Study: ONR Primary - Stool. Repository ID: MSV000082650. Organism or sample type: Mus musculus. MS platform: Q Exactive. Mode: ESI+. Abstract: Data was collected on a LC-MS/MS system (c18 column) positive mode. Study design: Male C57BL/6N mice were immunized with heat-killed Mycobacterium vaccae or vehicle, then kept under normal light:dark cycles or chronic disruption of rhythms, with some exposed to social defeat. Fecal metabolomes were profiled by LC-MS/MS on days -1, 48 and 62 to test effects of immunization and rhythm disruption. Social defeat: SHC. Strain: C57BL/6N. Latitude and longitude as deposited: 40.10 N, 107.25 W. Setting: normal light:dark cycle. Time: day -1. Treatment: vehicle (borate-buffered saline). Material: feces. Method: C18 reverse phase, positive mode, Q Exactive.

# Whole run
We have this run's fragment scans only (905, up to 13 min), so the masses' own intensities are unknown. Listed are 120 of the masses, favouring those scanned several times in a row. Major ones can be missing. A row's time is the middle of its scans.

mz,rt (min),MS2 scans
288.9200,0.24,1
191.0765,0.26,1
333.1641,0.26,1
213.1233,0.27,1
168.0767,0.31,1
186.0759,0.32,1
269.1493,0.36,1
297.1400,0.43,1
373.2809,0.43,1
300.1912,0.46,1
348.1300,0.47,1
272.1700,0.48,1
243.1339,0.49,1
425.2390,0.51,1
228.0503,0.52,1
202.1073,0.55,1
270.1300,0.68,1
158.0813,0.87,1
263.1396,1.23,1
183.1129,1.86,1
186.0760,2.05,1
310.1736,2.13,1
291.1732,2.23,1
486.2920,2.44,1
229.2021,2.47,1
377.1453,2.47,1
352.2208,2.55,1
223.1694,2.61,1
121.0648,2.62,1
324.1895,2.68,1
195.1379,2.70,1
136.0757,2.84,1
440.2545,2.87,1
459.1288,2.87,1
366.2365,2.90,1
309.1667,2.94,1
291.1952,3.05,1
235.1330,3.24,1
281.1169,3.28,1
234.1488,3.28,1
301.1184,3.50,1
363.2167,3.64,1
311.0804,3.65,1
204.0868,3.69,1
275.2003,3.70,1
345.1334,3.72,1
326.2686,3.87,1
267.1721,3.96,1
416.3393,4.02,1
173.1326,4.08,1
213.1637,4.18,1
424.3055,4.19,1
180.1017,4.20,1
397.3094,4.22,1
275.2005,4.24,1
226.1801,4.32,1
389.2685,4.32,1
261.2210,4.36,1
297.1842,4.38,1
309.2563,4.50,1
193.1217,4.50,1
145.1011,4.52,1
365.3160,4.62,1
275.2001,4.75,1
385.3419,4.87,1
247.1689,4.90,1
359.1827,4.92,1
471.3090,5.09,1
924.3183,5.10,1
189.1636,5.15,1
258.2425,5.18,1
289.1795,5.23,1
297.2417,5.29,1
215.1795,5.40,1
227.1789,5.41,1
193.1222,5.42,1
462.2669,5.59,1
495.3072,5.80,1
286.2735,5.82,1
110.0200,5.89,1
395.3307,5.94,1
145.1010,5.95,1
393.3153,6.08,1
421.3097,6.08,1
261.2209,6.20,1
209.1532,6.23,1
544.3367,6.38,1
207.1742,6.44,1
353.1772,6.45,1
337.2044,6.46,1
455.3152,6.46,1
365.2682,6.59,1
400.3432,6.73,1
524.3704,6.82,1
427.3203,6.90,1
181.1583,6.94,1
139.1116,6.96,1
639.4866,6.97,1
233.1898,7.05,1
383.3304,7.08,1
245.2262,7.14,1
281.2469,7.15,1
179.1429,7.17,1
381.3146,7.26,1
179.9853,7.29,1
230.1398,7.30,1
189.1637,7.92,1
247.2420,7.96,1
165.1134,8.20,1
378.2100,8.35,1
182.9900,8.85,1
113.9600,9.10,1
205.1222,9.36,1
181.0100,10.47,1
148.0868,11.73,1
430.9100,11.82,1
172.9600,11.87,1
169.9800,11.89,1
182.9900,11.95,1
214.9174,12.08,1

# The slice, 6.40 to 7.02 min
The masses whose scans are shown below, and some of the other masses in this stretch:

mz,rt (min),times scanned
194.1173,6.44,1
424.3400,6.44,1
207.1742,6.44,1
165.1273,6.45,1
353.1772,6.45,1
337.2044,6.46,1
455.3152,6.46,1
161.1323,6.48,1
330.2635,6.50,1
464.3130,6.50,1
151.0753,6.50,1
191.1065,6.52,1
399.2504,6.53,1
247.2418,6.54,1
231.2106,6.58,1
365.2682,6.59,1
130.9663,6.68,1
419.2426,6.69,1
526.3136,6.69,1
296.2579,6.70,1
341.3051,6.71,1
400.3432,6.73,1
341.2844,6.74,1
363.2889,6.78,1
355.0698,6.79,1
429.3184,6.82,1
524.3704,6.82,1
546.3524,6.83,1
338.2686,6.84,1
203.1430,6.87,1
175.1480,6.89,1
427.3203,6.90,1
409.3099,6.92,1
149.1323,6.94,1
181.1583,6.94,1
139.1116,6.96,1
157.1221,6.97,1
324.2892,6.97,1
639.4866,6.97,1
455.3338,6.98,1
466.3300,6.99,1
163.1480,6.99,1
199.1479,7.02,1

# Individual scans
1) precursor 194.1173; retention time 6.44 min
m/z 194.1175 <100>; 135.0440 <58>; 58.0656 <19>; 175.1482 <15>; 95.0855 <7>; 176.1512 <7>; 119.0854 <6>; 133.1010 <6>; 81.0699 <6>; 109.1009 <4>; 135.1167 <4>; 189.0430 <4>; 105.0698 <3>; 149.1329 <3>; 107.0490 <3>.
The ion is C11H16NO2+.

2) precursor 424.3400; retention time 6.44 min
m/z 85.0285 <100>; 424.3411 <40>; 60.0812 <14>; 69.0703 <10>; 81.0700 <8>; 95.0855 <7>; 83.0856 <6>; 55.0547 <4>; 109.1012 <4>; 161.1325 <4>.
The ion is C25H46NO4+. Likely class: Fatty Acyls.

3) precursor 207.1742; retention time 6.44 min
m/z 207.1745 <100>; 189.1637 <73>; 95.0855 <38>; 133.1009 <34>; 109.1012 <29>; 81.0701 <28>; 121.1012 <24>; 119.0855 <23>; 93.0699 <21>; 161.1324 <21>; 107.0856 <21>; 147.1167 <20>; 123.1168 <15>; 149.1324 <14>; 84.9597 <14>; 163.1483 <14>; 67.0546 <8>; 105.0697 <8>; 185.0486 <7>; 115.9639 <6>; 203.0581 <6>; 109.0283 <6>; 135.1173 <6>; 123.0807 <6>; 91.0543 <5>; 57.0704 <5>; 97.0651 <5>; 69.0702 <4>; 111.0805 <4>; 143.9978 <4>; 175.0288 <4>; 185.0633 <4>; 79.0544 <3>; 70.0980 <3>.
The ion is C14H23O+.

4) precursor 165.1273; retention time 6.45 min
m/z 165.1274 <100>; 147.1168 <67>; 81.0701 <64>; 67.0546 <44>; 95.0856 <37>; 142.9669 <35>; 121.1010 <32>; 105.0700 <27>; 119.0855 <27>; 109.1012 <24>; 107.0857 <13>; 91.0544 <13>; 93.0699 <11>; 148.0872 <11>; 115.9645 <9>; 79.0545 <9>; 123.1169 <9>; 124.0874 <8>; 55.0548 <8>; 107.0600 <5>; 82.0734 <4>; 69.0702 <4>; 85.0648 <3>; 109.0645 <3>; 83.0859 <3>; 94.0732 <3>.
The ion is C11H17O+. Likely class: Organooxygen compounds.

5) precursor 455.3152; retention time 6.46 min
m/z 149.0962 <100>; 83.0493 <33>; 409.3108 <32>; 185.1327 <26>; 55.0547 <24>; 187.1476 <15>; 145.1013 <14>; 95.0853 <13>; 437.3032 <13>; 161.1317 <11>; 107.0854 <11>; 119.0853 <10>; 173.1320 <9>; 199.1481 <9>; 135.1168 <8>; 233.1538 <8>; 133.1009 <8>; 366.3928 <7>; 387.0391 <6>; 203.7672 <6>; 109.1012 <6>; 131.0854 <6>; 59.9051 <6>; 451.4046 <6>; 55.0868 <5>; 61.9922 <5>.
The ion is C29H43O4+.

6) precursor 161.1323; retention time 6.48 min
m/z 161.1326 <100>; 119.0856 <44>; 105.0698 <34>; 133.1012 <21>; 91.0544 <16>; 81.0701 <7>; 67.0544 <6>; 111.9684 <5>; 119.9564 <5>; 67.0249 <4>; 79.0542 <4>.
The ion is C12H17+.

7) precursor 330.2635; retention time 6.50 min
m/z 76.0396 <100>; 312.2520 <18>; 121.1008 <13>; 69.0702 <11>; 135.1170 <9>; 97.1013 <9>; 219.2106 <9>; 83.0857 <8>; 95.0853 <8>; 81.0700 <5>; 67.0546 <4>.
Neutral formula C18H35NO4 ([M+H]+); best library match 3-hydroxyhexadecanoyl glycine, SMILES C(CCCCCCCCCCCC)C(O)CC(=O)NCC(=O)O. Chain, branch and double-bond positions are not determined. (Organic acids and derivatives / Carboxylic acids and derivatives)

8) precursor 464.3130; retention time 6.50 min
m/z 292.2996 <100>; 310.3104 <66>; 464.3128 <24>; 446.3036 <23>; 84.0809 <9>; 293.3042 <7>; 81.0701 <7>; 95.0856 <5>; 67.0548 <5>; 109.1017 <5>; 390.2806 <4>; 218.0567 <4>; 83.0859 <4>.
Likely formula C23H46NO6P ([M+H]+, ion C23H47NO6P+).
Structure candidates for C23H46NO6P [M+H]+, most likely first: CCCCCC=CCC=CCCCCCCCCNCCOP(=O)(O)OCC(O)CO (in silico) (0.13) | none of these (0.87)

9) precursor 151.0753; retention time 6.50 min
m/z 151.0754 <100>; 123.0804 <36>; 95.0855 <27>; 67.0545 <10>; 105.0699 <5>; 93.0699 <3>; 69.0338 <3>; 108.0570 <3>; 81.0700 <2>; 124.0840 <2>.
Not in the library, but it fragments like 4-Methylcatechol (Cc1ccc(O)c(O)c1) offset by +26.0157 = +C2H2. So [M+H]+ of C9H10O2. Likely change: C2H2 more (two carbons and a double bond). Treat the relationship as a lead only.

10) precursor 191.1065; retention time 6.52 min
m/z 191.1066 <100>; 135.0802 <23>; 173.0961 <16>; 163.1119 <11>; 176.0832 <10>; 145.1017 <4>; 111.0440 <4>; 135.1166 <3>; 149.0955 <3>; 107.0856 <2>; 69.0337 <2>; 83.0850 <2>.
The ion is C12H15O2+.

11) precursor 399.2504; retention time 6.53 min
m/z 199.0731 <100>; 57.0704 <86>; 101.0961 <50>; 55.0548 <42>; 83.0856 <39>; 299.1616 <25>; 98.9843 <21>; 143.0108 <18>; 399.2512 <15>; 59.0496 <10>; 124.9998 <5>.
[M+H]+ of C18H39O7P: Tri(butoxyethyl)phosphate, CCCCOCCOP(=O)(OCCOCCCC)OCCOCCCC. Likely class: Organic phosphoric acids and derivatives.
Structure candidates for C18H39O7P [M+H]+, most likely first: Tri(butoxyethyl)phosphate, CCCCOCCOP(=O)(OCCOCCCC)OCCOCCCC (0.97) | none of these (0.03)

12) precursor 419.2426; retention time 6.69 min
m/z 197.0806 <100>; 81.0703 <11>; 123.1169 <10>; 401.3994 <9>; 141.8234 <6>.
Ion formula probably C24H35O6+.

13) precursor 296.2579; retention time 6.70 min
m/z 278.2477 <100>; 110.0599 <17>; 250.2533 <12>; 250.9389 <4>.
Likely formula C18H33NO2 ([M+H]+, ion C18H34NO2+).

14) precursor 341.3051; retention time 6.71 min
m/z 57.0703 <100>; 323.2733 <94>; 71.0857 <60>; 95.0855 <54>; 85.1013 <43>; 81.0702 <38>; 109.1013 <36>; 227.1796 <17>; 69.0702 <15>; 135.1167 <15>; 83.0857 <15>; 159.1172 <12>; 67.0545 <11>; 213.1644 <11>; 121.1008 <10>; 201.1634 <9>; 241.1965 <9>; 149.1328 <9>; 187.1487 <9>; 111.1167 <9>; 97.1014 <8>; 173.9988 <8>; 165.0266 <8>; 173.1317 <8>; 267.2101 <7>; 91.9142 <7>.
By mass alone: 95.0855 C7H11+, 85.1013 C6H13+, 81.0702 C6H9+, 71.0857 C5H11+, 57.0703 C4H9+.

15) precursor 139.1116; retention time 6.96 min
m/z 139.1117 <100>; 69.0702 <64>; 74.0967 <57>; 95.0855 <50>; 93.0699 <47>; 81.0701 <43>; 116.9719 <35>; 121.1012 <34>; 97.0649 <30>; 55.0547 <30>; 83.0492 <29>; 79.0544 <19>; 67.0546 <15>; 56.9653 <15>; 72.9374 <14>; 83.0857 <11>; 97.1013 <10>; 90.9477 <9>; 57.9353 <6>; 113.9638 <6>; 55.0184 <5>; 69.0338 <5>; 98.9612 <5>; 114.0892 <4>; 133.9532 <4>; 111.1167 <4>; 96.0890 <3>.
The ion is C9H15O+.
Structure candidates, most likely first: Trans,cis-2,6-Nonadienal, CCC=CCCC=CC=O as [M+H]+ (0.06) | 4-Hydroxynonenal, CCCCCC(O)C=CC=O as [M+H-H2O]+ (0.05) | 2-prop-2-enylcyclohexan-1-one, C=CCC1CCCCC1=O as [M+H]+ (0.03) | none of these (0.86)

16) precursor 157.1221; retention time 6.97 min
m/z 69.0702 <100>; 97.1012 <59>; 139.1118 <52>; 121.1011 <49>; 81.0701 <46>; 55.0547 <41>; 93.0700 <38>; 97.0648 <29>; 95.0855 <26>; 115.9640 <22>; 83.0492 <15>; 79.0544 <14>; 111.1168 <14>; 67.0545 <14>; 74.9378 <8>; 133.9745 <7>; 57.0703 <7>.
Likely formula C9H16O2 ([M+H]+, ion C9H17O2+).
Structure candidates for C9H16O2 [M+H]+, most likely first: Delta-nonalactone, CCCCC1CCCC(=O)O1 (0.15) | -Nonanolactone, CCCCCC1CCC(=O)O1 (0.05) | 3-Methyl-4-octanolide, CCCCC1OC(=O)CC1C (0.04) | none of these (0.76)

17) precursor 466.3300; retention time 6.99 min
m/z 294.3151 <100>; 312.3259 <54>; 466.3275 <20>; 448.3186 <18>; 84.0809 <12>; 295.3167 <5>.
Likely formula C23H48NO6P ([M+H]+, ion C23H49NO6P+). Likely class: Glycerophospholipids.

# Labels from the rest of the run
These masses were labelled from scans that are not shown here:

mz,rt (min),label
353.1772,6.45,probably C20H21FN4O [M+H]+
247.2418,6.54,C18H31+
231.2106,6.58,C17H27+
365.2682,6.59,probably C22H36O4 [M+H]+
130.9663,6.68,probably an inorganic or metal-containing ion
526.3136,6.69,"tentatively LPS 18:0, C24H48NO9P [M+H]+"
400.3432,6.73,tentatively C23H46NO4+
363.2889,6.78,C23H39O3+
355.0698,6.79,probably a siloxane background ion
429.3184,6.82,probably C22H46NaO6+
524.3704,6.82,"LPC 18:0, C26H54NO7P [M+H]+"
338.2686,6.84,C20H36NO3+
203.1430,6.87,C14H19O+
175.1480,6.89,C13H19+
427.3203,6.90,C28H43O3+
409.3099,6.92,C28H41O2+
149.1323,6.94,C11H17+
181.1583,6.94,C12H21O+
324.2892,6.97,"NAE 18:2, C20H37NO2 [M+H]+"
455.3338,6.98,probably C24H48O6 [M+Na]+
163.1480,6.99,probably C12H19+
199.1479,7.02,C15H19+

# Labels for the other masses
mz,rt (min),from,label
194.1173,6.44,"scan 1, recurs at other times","C11H16NO2+ (perhaps background, or a peak's tail)"
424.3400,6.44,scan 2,C25H46NO4+
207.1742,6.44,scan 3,C14H23O+
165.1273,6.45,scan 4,C11H17O+
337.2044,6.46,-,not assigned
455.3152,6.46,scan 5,C29H43O4+
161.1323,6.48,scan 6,C12H17+
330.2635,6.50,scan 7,"putatively 3-hydroxyhexadecanoyl glycine or an isomer, C18H35NO4 [M+H]+"
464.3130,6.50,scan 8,probably C23H46NO6P [M+H]+
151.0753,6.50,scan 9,probably C9H10O2 [M+H]+
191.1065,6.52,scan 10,C12H15O2+
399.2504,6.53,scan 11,"Tri(butoxyethyl)phosphate, C18H39O7P [M+H]+, usually a lab contaminant"
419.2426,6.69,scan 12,tentatively C24H35O6+
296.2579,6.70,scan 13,probably C18H33NO2 [M+H]+
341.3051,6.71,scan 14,not assigned
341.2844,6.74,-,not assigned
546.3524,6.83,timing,probably [M+Na]+ of the molecule that gives 524.3704 (LPC 18:0)
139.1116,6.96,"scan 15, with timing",probably [M+H-H2O]+ of the molecule that gives 157.1221 (C9H16O2)
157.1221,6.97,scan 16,probably C9H16O2 [M+H]+
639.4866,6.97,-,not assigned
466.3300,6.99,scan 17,probably C23H48NO6P [M+H]+

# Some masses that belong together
- At 6.82 min, 2 masses probably come from one molecule, LPC 18:0 (C26H54NO7P): 524.3704 [M+H]+ and 546.3524 [M+Na]+.
- At 6.97 min, 2 masses probably come from one molecule, C9H16O2: 157.1221 [M+H]+ and 139.1116 [M+H-H2O]+.